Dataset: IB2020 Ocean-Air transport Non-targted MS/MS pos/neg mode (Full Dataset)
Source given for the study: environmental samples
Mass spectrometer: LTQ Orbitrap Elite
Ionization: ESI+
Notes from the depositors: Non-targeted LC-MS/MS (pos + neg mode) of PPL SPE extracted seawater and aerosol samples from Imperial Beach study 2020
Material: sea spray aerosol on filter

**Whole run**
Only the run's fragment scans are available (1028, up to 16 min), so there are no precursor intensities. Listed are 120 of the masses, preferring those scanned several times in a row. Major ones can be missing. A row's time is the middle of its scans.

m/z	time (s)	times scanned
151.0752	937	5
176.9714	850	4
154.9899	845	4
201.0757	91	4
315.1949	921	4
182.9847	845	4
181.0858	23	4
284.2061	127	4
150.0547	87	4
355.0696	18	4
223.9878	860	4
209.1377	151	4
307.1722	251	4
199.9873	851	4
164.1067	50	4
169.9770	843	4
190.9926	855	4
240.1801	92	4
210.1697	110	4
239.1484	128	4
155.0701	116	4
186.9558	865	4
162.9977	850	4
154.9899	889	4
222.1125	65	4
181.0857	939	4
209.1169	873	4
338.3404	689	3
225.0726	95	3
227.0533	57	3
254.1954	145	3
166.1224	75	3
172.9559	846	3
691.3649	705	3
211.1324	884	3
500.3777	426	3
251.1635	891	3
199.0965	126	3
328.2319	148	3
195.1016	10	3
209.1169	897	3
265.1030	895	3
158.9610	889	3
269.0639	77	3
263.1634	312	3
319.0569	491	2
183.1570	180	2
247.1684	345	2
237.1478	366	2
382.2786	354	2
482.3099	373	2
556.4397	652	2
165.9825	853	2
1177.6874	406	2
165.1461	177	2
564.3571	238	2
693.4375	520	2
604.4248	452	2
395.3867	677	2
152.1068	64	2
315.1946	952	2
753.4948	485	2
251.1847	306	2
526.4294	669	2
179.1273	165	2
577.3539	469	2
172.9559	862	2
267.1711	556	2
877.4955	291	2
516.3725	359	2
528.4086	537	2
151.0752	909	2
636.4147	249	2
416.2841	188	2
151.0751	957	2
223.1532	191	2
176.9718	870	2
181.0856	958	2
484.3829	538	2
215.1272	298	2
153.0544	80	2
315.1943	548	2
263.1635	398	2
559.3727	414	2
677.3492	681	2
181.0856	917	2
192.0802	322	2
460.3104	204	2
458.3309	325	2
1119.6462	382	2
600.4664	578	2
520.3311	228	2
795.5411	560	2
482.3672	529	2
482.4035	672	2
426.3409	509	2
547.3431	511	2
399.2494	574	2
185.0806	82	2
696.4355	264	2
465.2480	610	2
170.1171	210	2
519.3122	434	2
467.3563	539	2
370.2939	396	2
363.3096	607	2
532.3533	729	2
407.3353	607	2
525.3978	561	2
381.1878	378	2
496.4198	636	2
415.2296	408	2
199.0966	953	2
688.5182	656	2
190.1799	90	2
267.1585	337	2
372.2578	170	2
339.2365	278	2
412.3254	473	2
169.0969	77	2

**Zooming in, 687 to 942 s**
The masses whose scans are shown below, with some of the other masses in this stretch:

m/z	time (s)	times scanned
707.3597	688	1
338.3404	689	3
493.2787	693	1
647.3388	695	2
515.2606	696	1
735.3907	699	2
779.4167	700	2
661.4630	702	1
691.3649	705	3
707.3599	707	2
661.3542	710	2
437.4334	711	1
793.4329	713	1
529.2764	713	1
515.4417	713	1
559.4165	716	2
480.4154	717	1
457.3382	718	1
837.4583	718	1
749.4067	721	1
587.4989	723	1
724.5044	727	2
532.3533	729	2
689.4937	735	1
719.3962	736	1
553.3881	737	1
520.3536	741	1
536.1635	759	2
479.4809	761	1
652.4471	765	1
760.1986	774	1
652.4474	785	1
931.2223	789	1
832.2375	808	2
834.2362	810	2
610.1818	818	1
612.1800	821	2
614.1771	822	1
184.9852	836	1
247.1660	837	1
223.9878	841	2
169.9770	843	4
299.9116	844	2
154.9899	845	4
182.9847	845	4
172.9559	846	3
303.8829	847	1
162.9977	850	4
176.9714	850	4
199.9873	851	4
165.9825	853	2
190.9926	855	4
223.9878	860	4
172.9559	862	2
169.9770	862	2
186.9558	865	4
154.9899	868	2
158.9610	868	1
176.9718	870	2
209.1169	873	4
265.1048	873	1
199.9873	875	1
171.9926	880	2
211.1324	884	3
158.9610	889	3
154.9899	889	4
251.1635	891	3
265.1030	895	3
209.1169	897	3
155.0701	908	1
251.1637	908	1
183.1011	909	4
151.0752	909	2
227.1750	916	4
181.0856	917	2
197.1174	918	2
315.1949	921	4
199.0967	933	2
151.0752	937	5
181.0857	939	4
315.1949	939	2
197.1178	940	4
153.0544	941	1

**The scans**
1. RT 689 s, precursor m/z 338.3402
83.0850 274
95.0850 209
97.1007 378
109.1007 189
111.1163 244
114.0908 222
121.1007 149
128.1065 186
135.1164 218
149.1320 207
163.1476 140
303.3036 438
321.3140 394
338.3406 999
FA 22:1 amide, C22H43NO, [M+H]+ (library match).
Annotated peaks: 83.0850 C6H11+; 95.0850 C7H11+; 97.1007 C7H13+; 109.1007 C8H13+; 111.1163 C8H15+; 114.0908 C6H12NO+; 121.1007 C9H13+; 128.1065 C7H14NO+; 135.1164 C10H15+; 149.1320 C11H17+; 163.1476 C12H19+; 303.3036 C22H39+ (loss of H2O + NH3); 321.3140 C22H41O+ (loss of NH3); 338.3406 C22H44NO+ (precursor)

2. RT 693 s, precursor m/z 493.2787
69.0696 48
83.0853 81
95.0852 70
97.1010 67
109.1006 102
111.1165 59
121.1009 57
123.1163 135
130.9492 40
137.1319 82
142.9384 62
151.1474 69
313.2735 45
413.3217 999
Tentative composition C22H46NaO8S+. (p = 0.68).
Possible structures for C22H46O8S [M+Na]+ (probability): CCCCCCCCCCCCCCOCCOCCOCCOCCOS(=O)(=O)O: 0.17; CCCCCCCCCCCCCCCCOCC(O)COCC(O)COS(=O)(=O)O (in silico): 0.03; other: 0.80
Annotated peaks: 69.0696 C5H9+; 83.0853 C6H11+; 95.0852 C7H11+; 97.1010 C7H13+; 109.1006 C8H13+; 111.1165 C8H15+; 121.1009 C9H13+; 123.1163 C9H15+; 137.1319 C10H17+; 151.1474 C11H19+; 413.3217 C22H46NaO5+ (loss of SO3)

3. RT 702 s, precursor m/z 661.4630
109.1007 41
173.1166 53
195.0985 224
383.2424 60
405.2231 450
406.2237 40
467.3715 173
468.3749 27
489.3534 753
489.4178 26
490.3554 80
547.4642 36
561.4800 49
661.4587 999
Tentative composition C37H66NaO8+.
Annotated peaks: 109.1007 C8H13+; 173.1166 C9H17O3+; 195.0985 C9H16NaO3+; 383.2424 C21H35O6+; 405.2231 C21H34NaO6+; 467.3715 C28H51O5+ (loss of C9H15NaO3); 489.3534 C28H50NaO5+ (loss of C9H16O3); 661.4587 C37H66NaO8+ (precursor)

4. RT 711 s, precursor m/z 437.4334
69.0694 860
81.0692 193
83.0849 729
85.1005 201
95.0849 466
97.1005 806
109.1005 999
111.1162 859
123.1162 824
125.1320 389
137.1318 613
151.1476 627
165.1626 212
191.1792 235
Composition C29H57O2+; not identified further. (p = 0.93).
Annotated peaks: 69.0694 C5H9+; 81.0692 C6H9+; 83.0849 C6H11+; 85.1005 C6H13+; 95.0849 C7H11+; 97.1005 C7H13+; 109.1005 C8H13+; 111.1162 C8H15+; 123.1162 C9H15+; 125.1320 C9H17+; 137.1318 C10H17+; 151.1476 C11H19+; 165.1626 C12H21+; 191.1792 C14H23+

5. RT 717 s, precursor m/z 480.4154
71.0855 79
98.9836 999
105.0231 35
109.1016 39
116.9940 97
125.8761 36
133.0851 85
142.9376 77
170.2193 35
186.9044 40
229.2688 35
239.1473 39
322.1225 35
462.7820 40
Small ions: 133.0851 C6H13O3+, 71.0855 C5H11+.

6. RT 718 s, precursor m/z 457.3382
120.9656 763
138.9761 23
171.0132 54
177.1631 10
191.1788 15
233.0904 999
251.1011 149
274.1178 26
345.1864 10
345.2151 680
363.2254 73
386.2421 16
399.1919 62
Likely Tris(2-ethylhexyl)phosphate, CCCCC(CC)COP(=O)(OCC(CC)CCCC)OCC(CC)CCCC (C24H51O4P, [M+Na]+). (p = 0.85). Class: Organic phosphoric acids and derivatives.
Possible structures for C24H51O4P [M+Na]+ (probability): Tris(2-ethylhexyl)phosphate, CCCCC(CC)COP(=O)(OCC(CC)CCCC)OCC(CC)CCCC: 0.85; trioctyl phosphate, CCCCCCCCOP(=O)(OCCCCCCCC)OCCCCCCCC: 0.05; other: 0.10
Annotated peaks: 233.0904 C8H19NaO4P+; 345.2151 C16H35NaO4P+ (loss of C8H16)

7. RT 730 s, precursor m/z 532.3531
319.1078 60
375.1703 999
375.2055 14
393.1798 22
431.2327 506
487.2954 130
Formula C31H50NO4P ([M+H]+), rings plus double bonds: 8. No structure assigned.
Annotated peaks: 319.1078 C17H20O4P+; 375.1703 C21H28O4P+ (loss of C10H23N); 431.2327 C25H36O4P+ (loss of C6H15N); 487.2954 C29H44O4P+ (loss of C2H7N)

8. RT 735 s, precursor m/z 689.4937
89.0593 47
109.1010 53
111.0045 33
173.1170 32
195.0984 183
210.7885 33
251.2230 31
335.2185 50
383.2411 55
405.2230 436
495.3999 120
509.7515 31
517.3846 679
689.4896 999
Tentative composition C39H70NaO8+.
Annotated peaks: 109.1010 C8H13+; 111.0045 C3H4NaO3+; 173.1170 C9H17O3+; 195.0984 C9H16NaO3+; 335.2185 C18H32NaO4+; 383.2411 C21H35O6+; 405.2230 C21H34NaO6+; 495.3999 C28H56NaO5+ (loss of C11H14O3); 517.3846 C30H54NaO5+ (loss of C9H16O3); 689.4896 C39H70NaO8+ (precursor)

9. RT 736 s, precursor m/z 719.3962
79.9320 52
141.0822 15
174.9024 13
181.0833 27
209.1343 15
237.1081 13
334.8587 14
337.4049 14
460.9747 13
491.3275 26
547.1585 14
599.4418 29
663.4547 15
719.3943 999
Tentative composition C37H60NaO12+. A better scan would help confirm this.

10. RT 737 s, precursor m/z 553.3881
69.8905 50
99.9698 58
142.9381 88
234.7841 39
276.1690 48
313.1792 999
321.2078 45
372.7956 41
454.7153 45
Tentative composition C30H58NaO5S+. A better scan would help confirm this. (p = 0.69).
Possible structures for C30H58O5S [M+Na]+ (probability): Didodecyl 3,3'-sulphinylbispropionate, CCCCCCCCCCCCOC(=O)CC[S+]([O-])CCC(=O)OCCCCCCCCCCCC: 0.24; other: 0.76
Annotated peaks: 313.1792 C15H30NaO3S+; 321.2078 C16H33O4S+

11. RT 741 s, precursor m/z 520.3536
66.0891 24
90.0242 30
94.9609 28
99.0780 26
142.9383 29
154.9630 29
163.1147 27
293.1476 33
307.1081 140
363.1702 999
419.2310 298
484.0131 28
Tentatively bis(2,4-ditert-butylphenyl) ethyl phosphate, CCOP(=O)(Oc1ccc(C(C)(C)C)cc1C(C)(C)C)Oc1ccc(C(C)(C)C)cc1C(C)(C)C (C30H47O4P, [M+NH4]+). (p = 0.61).
Possible structures for C30H47O4P [M+NH4]+ (probability): bis(2,4-ditert-butylphenyl) ethyl phosphate, CCOP(=O)(Oc1ccc(C(C)(C)C)cc1C(C)(C)C)Oc1ccc(C(C)(C)C)cc1C(C)(C)C: 0.61; other: 0.39
Annotated peaks: 307.1081 C16H20O4P+; 363.1702 C20H28O4P+ (loss of C10H23N)

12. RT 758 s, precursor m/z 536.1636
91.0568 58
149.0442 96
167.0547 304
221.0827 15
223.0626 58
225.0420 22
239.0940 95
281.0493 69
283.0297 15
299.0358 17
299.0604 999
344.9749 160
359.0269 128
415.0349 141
Likely siloxane background ion. (p = 0.95)

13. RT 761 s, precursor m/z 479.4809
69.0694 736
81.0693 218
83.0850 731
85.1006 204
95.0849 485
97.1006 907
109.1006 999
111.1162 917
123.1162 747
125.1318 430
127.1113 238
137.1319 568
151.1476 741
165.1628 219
Tentative composition C32H63O2+. (p = 0.78).
Annotated peaks: 69.0694 C5H9+; 81.0693 C6H9+; 83.0850 C6H11+; 85.1006 C6H13+; 95.0849 C7H11+; 97.1006 C7H13+; 109.1006 C8H13+; 111.1162 C8H15+; 123.1162 C9H15+; 125.1318 C9H17+; 127.1113 C8H15O+; 137.1319 C10H17+; 151.1476 C11H19+; 165.1628 C12H21+

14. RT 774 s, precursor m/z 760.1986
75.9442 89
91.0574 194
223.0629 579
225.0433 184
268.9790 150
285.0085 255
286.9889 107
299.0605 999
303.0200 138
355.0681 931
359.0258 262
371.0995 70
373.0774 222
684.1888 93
Likely siloxane background ion. (p = 0.95)

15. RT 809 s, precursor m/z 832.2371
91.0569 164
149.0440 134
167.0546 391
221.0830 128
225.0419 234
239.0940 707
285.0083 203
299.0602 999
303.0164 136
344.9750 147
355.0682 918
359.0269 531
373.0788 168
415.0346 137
Likely siloxane background ion. (p = 0.95)

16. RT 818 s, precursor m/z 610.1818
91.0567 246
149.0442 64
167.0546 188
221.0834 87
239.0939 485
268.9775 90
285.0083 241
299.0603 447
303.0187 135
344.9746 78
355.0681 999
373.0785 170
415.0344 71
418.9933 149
Likely siloxane background ion. (p = 0.95)

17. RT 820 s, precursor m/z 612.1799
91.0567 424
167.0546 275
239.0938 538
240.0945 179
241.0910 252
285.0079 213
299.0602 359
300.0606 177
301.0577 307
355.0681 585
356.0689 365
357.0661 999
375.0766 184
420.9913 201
No confident match or formula.

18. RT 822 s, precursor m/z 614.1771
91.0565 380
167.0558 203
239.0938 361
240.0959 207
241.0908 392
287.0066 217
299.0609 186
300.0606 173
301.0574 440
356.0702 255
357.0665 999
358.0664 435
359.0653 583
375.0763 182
Small ions: 167.0558 C6H7N4O2+.

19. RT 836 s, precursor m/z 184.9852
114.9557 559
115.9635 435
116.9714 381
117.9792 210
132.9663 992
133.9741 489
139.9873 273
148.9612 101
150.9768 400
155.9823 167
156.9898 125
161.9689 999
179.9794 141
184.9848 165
Likely inorganic or metal-containing ion. (p = 0.80)

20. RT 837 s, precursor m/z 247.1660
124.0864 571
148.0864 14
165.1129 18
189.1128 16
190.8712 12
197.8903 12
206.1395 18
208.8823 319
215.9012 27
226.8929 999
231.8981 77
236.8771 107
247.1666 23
Likely inorganic or metal-containing ion. A better scan would help confirm this. (p = 0.78)

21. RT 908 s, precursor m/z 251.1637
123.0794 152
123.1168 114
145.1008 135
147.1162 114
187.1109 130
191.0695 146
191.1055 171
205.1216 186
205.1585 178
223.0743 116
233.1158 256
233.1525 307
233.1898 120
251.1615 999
Losses from the precursor: H2O to 233.1525, CH2O2 to 205.1585, C2H6O to 205.1216. Small ions: 147.1162 C11H15+, 145.1008 C11H13+.

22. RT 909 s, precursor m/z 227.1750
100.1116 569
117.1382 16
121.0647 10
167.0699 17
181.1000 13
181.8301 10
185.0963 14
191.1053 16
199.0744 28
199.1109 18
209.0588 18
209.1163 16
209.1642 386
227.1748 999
Tentatively 1,8-diazacyclotetradecane-2,7-dione, O=C1CCCCC(=O)NCCCCCCN1 (C12H22N2O2, [M+H]+). (p = 0.62).
Possible structures for C12H22N2O2 [M+H]+ (probability): 1,8-diazacyclotetradecane-2,7-dione, O=C1CCCCC(=O)NCCCCCCN1: 0.62; other: 0.38
Annotated peaks: 100.1116 C6H14N+ (loss of C6H9NO2); 209.1642 C12H21N2O+ (loss of H2O); 227.1748 C12H23N2O2+ (precursor)

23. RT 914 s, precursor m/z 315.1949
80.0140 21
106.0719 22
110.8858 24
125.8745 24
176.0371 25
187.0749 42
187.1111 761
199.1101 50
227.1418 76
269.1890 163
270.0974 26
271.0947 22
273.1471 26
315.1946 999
Tentatively CC(C)c1ccc2c(c1)C(=O)CC1C(C)(C(=O)O)CCCC21C (C20H26O3, [M+H]+). (p = 0.57). Class: Prenol lipids.
Possible structures for C20H26O3 [M+H]+ (probability): CC(C)c1ccc2c(c1)C(=O)CC1C(C)(C(=O)O)CCCC21C: 0.57; CC(C)c1ccc2c(c1)C(=O)CC1C(C)(OC=O)CCCC21C: 0.09; CC(C)c1cc2c(cc1O)C1(C)CCCC3(C)C(=O)OC(C2)C31: 0.05; CC(C)c1ccc2c(c1)C(=O)CC1(C)C(C(=O)O)CCCC21C: 0.04; other: 0.25
Annotated peaks: 187.0749 C12H11O2+ (loss of C8H16O); 187.1111 C13H15O+ (loss of C7H12O2); 199.1101 C14H15O+ (loss of C6H12O2); 227.1418 C16H19O+ (loss of C4H8O2); 269.1890 C19H25O+ (loss of CH2O2); 315.1946 C20H27O3+ (precursor)

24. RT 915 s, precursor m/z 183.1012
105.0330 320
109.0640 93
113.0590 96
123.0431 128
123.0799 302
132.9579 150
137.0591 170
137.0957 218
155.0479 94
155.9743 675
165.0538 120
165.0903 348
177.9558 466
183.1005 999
C10H15O3+; most likely C10H14O3 as [M+H]+. No structure assigned. (p = 0.78).
Annotated peaks: 105.0330 C7H5O+; 109.0640 C7H9O+ (loss of C3H6O2); 113.0590 C6H9O2+ (loss of C4H6O); 123.0431 C7H7O2+ (loss of C3H8O); 123.0799 C8H11O+ (loss of C2H4O2); 137.0591 C8H9O2+ (loss of C2H6O); 137.0957 C9H13O+ (loss of CH2O2); 165.0903 C10H13O2+ (loss of H2O); 183.1005 C10H15O3+ (precursor)

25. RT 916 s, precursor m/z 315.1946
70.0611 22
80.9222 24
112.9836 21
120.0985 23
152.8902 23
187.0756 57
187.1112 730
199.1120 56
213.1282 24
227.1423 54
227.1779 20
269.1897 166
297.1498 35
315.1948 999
Tentative composition C20H27O3+. The call may need more than this one scan. (p = 0.71).
Possible structures for C20H26O3 [M+H]+ (probability): CC(C)c1ccc2c(c1)C(=O)CC1C(C)(C(=O)O)CCCC21C: 0.11; CC(C)c1ccc2c(c1)C(=O)CC1C(C)(OC=O)CCCC21C: 0.05; 12-Oxograndiflorenic acid, C=C1CC23CCC4C(C)(C(=O)O)CCCC4(C)C2=CC(=O)C1C3: 0.03; other: 0.81
Annotated peaks: 187.0756 C12H11O2+ (loss of C8H16O); 187.1112 C13H15O+ (loss of C7H12O2); 199.1120 C14H15O+ (loss of C6H12O2); 227.1423 C16H19O+ (loss of C4H8O2); 269.1897 C19H25O+ (loss of CH2O2); 315.1948 C20H27O3+ (precursor)

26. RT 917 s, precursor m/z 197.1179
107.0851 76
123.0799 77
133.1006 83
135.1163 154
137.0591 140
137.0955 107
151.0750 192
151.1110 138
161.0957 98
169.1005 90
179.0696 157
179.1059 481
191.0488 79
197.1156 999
Losses from the precursor: 2 H2O to 161.0957, C2H6O to 151.0750. Small ions: 169.1005 C13H13+, 151.1110 C10H15O+, 151.0750 C9H11O2+, 137.0955 C9H13O+, 137.0591 C8H9O2+, 135.1163 C10H15+, 133.1006 C10H13+, 123.0799 C8H11O+, 107.0851 C8H11+.

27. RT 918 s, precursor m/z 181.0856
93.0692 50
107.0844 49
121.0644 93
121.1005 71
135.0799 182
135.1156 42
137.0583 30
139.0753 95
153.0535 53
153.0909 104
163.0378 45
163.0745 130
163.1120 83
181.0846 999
C10H13O3+; most likely C10H12O3 as [M+H]+. No structure assigned. (p = 0.84).
Annotated peaks: 93.0692 C7H9+ (loss of C3H4O3); 107.0844 C8H11+ (loss of C2H2O3); 121.0644 C8H9O+ (loss of C2H4O2); 135.0799 C9H11O+ (loss of CH2O2); 137.0583 C8H9O2+ (loss of C2H4O); 139.0753 C8H11O2+ (loss of C2H2O); 153.0535 C8H9O3+ (loss of C2H4); 153.0909 C9H13O2+ (loss of CO); 163.0745 C10H11O2+ (loss of H2O); 181.0846 C10H13O3+ (precursor)

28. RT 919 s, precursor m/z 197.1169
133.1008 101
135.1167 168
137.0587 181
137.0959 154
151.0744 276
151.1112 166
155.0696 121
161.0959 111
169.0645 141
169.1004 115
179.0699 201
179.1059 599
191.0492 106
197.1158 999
Likely Loliolide, CC1(C)CC(O)CC2(C)OC(=O)C=C12 or a close isomer (C11H16O3, [M+H]+). (p = 0.77).
Possible structures for C11H16O3 [M+H]+ (probability): Loliolide, CC1(C)CC(O)CC2(C)OC(=O)C=C12: 0.42; other: 0.58
Annotated peaks: 133.1008 C10H13+ (loss of CH2O2 + H2O); 135.1167 C10H15+ (loss of CH2O3); 137.0587 C8H9O2+ (loss of C3H8O); 137.0959 C9H13O+ (loss of C2H4O2); 151.0744 C9H11O2+ (loss of C2H6O); 151.1112 C10H15O+ (loss of CH2O2); 155.0696 C8H11O3+ (loss of C3H6); 161.0959 C11H13O+ (loss of 2 H2O); 179.1059 C11H15O2+ (loss of H2O); 197.1158 C11H17O3+ (precursor)

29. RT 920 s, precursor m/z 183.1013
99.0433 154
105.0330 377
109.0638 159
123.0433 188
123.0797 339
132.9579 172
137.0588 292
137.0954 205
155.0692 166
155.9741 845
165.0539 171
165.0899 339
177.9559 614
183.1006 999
C10H15O3+; most likely C10H14O3 as [M+H]+. No structure assigned. (p = 0.79).
Annotated peaks: 99.0433 C5H7O2+ (loss of C5H8O); 105.0330 C7H5O+; 109.0638 C7H9O+ (loss of C3H6O2); 123.0433 C7H7O2+ (loss of C3H8O); 123.0797 C8H11O+ (loss of C2H4O2); 137.0588 C8H9O2+ (loss of C2H6O); 137.0954 C9H13O+ (loss of CH2O2); 155.0692 C8H11O3+ (loss of C2H4); 165.0899 C10H13O2+ (loss of H2O); 183.1006 C10H15O3+ (precursor)

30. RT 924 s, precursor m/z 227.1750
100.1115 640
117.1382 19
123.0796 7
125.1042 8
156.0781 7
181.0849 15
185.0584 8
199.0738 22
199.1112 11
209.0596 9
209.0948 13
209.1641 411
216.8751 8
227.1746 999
Tentatively 1,8-diazacyclotetradecane-2,7-dione, O=C1CCCCC(=O)NCCCCCCN1 (C12H22N2O2, [M+H]+). (p = 0.63).
Possible structures for C12H22N2O2 [M+H]+ (probability): 1,8-diazacyclotetradecane-2,7-dione, O=C1CCCCC(=O)NCCCCCCN1: 0.63; other: 0.37
Annotated peaks: 100.1115 C6H14N+ (loss of C6H9NO2); 209.1641 C12H21N2O+ (loss of H2O); 227.1746 C12H23N2O2+ (precursor)

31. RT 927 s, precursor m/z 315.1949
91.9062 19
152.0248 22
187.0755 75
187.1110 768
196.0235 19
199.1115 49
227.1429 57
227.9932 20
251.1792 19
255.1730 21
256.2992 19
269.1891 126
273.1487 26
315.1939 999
Tentatively CC(C)c1ccc2c(c1)C(=O)CC1C(C)(C(=O)O)CCCC21C (C20H26O3, [M+H]+). (p = 0.57). Class: Prenol lipids.
Possible structures for C20H26O3 [M+H]+ (probability): CC(C)c1ccc2c(c1)C(=O)CC1C(C)(C(=O)O)CCCC21C: 0.57; CC(C)c1ccc2c(c1)C(=O)CC1C(C)(OC=O)CCCC21C: 0.09; CC(C)c1cc2c(cc1O)C1(C)CCCC3(C)C(=O)OC(C2)C31: 0.05; CC(C)c1ccc2c(c1)C(=O)CC1(C)C(C(=O)O)CCCC21C: 0.04; other: 0.25
Annotated peaks: 187.0755 C12H11O2+ (loss of C8H16O); 187.1110 C13H15O+ (loss of C7H12O2); 199.1115 C14H15O+ (loss of C6H12O2); 227.1429 C16H19O+ (loss of C4H8O2); 269.1891 C19H25O+ (loss of CH2O2); 315.1939 C20H27O3+ (precursor)

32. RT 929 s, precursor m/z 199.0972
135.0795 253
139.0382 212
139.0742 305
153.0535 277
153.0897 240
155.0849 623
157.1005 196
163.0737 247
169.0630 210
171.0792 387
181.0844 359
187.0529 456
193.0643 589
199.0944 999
Small ions: 157.1005 C12H13+, 155.0849 C12H11+, 139.0382 C7H7O3+, 135.0795 C9H11O+.

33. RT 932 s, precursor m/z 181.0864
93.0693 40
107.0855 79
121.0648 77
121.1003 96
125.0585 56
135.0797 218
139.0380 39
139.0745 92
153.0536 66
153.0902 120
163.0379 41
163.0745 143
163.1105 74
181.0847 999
Losses from the precursor: C2H4O2 to 121.0648, C2H2O3 to 107.0855. Small ions: 153.0536 C8H9O3+, 139.0380 C7H7O3+, 135.0797 C9H11O+, 121.1003 C9H13+, 107.0855 C8H11+, 93.0693 C7H9+.

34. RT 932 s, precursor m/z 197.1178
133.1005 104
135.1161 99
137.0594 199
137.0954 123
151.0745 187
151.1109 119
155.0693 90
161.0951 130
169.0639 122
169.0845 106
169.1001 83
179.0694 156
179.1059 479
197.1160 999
Small ions: 169.1001 C13H13+, 155.0693 C8H11O3+, 151.1109 C10H15O+, 137.0954 C9H13O+, 137.0594 C8H9O2+, 135.1161 C10H15+, 133.1005 C10H13+.

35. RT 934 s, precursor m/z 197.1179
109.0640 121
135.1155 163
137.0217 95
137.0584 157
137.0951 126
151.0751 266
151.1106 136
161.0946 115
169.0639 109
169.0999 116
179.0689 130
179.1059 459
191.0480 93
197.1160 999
Losses from the precursor: C2H6O to 151.0751. Small ions: 151.0751 C9H11O2+, 137.0951 C9H13O+, 109.0640 C7H9O+.

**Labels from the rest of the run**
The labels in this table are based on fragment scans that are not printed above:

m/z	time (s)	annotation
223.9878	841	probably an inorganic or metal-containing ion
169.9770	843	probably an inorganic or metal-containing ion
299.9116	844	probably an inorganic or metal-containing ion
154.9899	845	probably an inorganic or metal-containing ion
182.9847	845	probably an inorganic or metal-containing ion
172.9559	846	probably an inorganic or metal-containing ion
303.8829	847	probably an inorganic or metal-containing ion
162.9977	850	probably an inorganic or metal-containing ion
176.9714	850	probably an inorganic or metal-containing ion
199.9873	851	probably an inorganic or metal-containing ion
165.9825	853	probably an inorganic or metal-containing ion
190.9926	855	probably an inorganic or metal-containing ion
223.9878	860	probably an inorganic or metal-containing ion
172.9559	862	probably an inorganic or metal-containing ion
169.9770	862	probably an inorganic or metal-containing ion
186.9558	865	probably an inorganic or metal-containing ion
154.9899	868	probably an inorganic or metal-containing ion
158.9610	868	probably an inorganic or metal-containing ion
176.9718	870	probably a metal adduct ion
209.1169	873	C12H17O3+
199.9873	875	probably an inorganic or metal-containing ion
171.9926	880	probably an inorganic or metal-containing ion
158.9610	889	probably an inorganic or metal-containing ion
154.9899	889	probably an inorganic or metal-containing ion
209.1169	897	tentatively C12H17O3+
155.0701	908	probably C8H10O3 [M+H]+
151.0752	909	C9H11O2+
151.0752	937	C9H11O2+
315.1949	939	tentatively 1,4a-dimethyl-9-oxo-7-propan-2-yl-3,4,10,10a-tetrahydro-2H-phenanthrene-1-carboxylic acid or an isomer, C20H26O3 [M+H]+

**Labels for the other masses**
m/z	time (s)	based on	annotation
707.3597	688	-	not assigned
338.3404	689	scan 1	putatively FA 22:1 amide, C22H43NO [M+H]+, usually a lab contaminant
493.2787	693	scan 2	tentatively C22H46NaO8S+
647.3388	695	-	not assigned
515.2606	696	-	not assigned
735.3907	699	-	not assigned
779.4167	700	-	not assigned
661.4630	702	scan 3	tentatively C37H66NaO8+
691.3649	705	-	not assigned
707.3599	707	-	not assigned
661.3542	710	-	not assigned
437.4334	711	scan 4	C29H57O2+
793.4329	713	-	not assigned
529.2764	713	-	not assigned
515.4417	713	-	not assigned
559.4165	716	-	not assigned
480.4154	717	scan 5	not assigned
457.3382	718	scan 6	likely Tris(2-ethylhexyl)phosphate, C24H51O4P [M+Na]+, usually a lab contaminant
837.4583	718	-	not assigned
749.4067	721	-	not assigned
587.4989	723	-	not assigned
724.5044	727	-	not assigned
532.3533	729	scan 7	probably C31H50NO4P [M+H]+
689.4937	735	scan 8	tentatively C39H70NaO8+
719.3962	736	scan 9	tentatively C37H60NaO12+
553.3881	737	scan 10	tentatively C30H58NaO5S+
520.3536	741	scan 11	tentatively bis(2,4-ditert-butylphenyl) ethyl phosphate, C30H47O4P [M+NH4]+, usually a lab contaminant
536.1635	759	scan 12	probably a siloxane background ion
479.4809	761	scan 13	tentatively C32H63O2+
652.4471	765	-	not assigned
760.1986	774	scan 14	probably a siloxane background ion
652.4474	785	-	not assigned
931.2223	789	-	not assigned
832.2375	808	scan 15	probably a siloxane background ion
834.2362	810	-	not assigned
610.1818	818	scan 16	probably a siloxane background ion
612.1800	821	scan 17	not assigned
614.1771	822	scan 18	not assigned
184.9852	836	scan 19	probably an inorganic or metal-containing ion
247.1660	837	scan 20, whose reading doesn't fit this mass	not assigned
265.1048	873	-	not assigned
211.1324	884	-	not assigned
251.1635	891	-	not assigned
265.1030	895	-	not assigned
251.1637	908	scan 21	not assigned
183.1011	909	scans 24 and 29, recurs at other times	probably C10H14O3 [M+H]+ (perhaps background, or a peak's tail)
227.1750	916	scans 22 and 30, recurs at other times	tentatively 1,8-diazacyclotetradecane-2,7-dione, C12H22N2O2 [M+H]+, usually a lab contaminant (perhaps background, or a peak's tail)
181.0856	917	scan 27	probably C10H12O3 [M+H]+
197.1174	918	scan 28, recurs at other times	likely Loliolide or an isomer, C11H16O3 [M+H]+ (perhaps background, or a peak's tail)
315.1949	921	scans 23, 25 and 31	tentatively CC(C)c1ccc2c(c1)C(=O)CC1C(C)(C(=O)O)CCCC21C, C20H26O3 [M+H]+
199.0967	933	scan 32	not assigned
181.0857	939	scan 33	not assigned
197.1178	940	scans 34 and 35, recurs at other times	not assigned (perhaps background, or a peak's tail)
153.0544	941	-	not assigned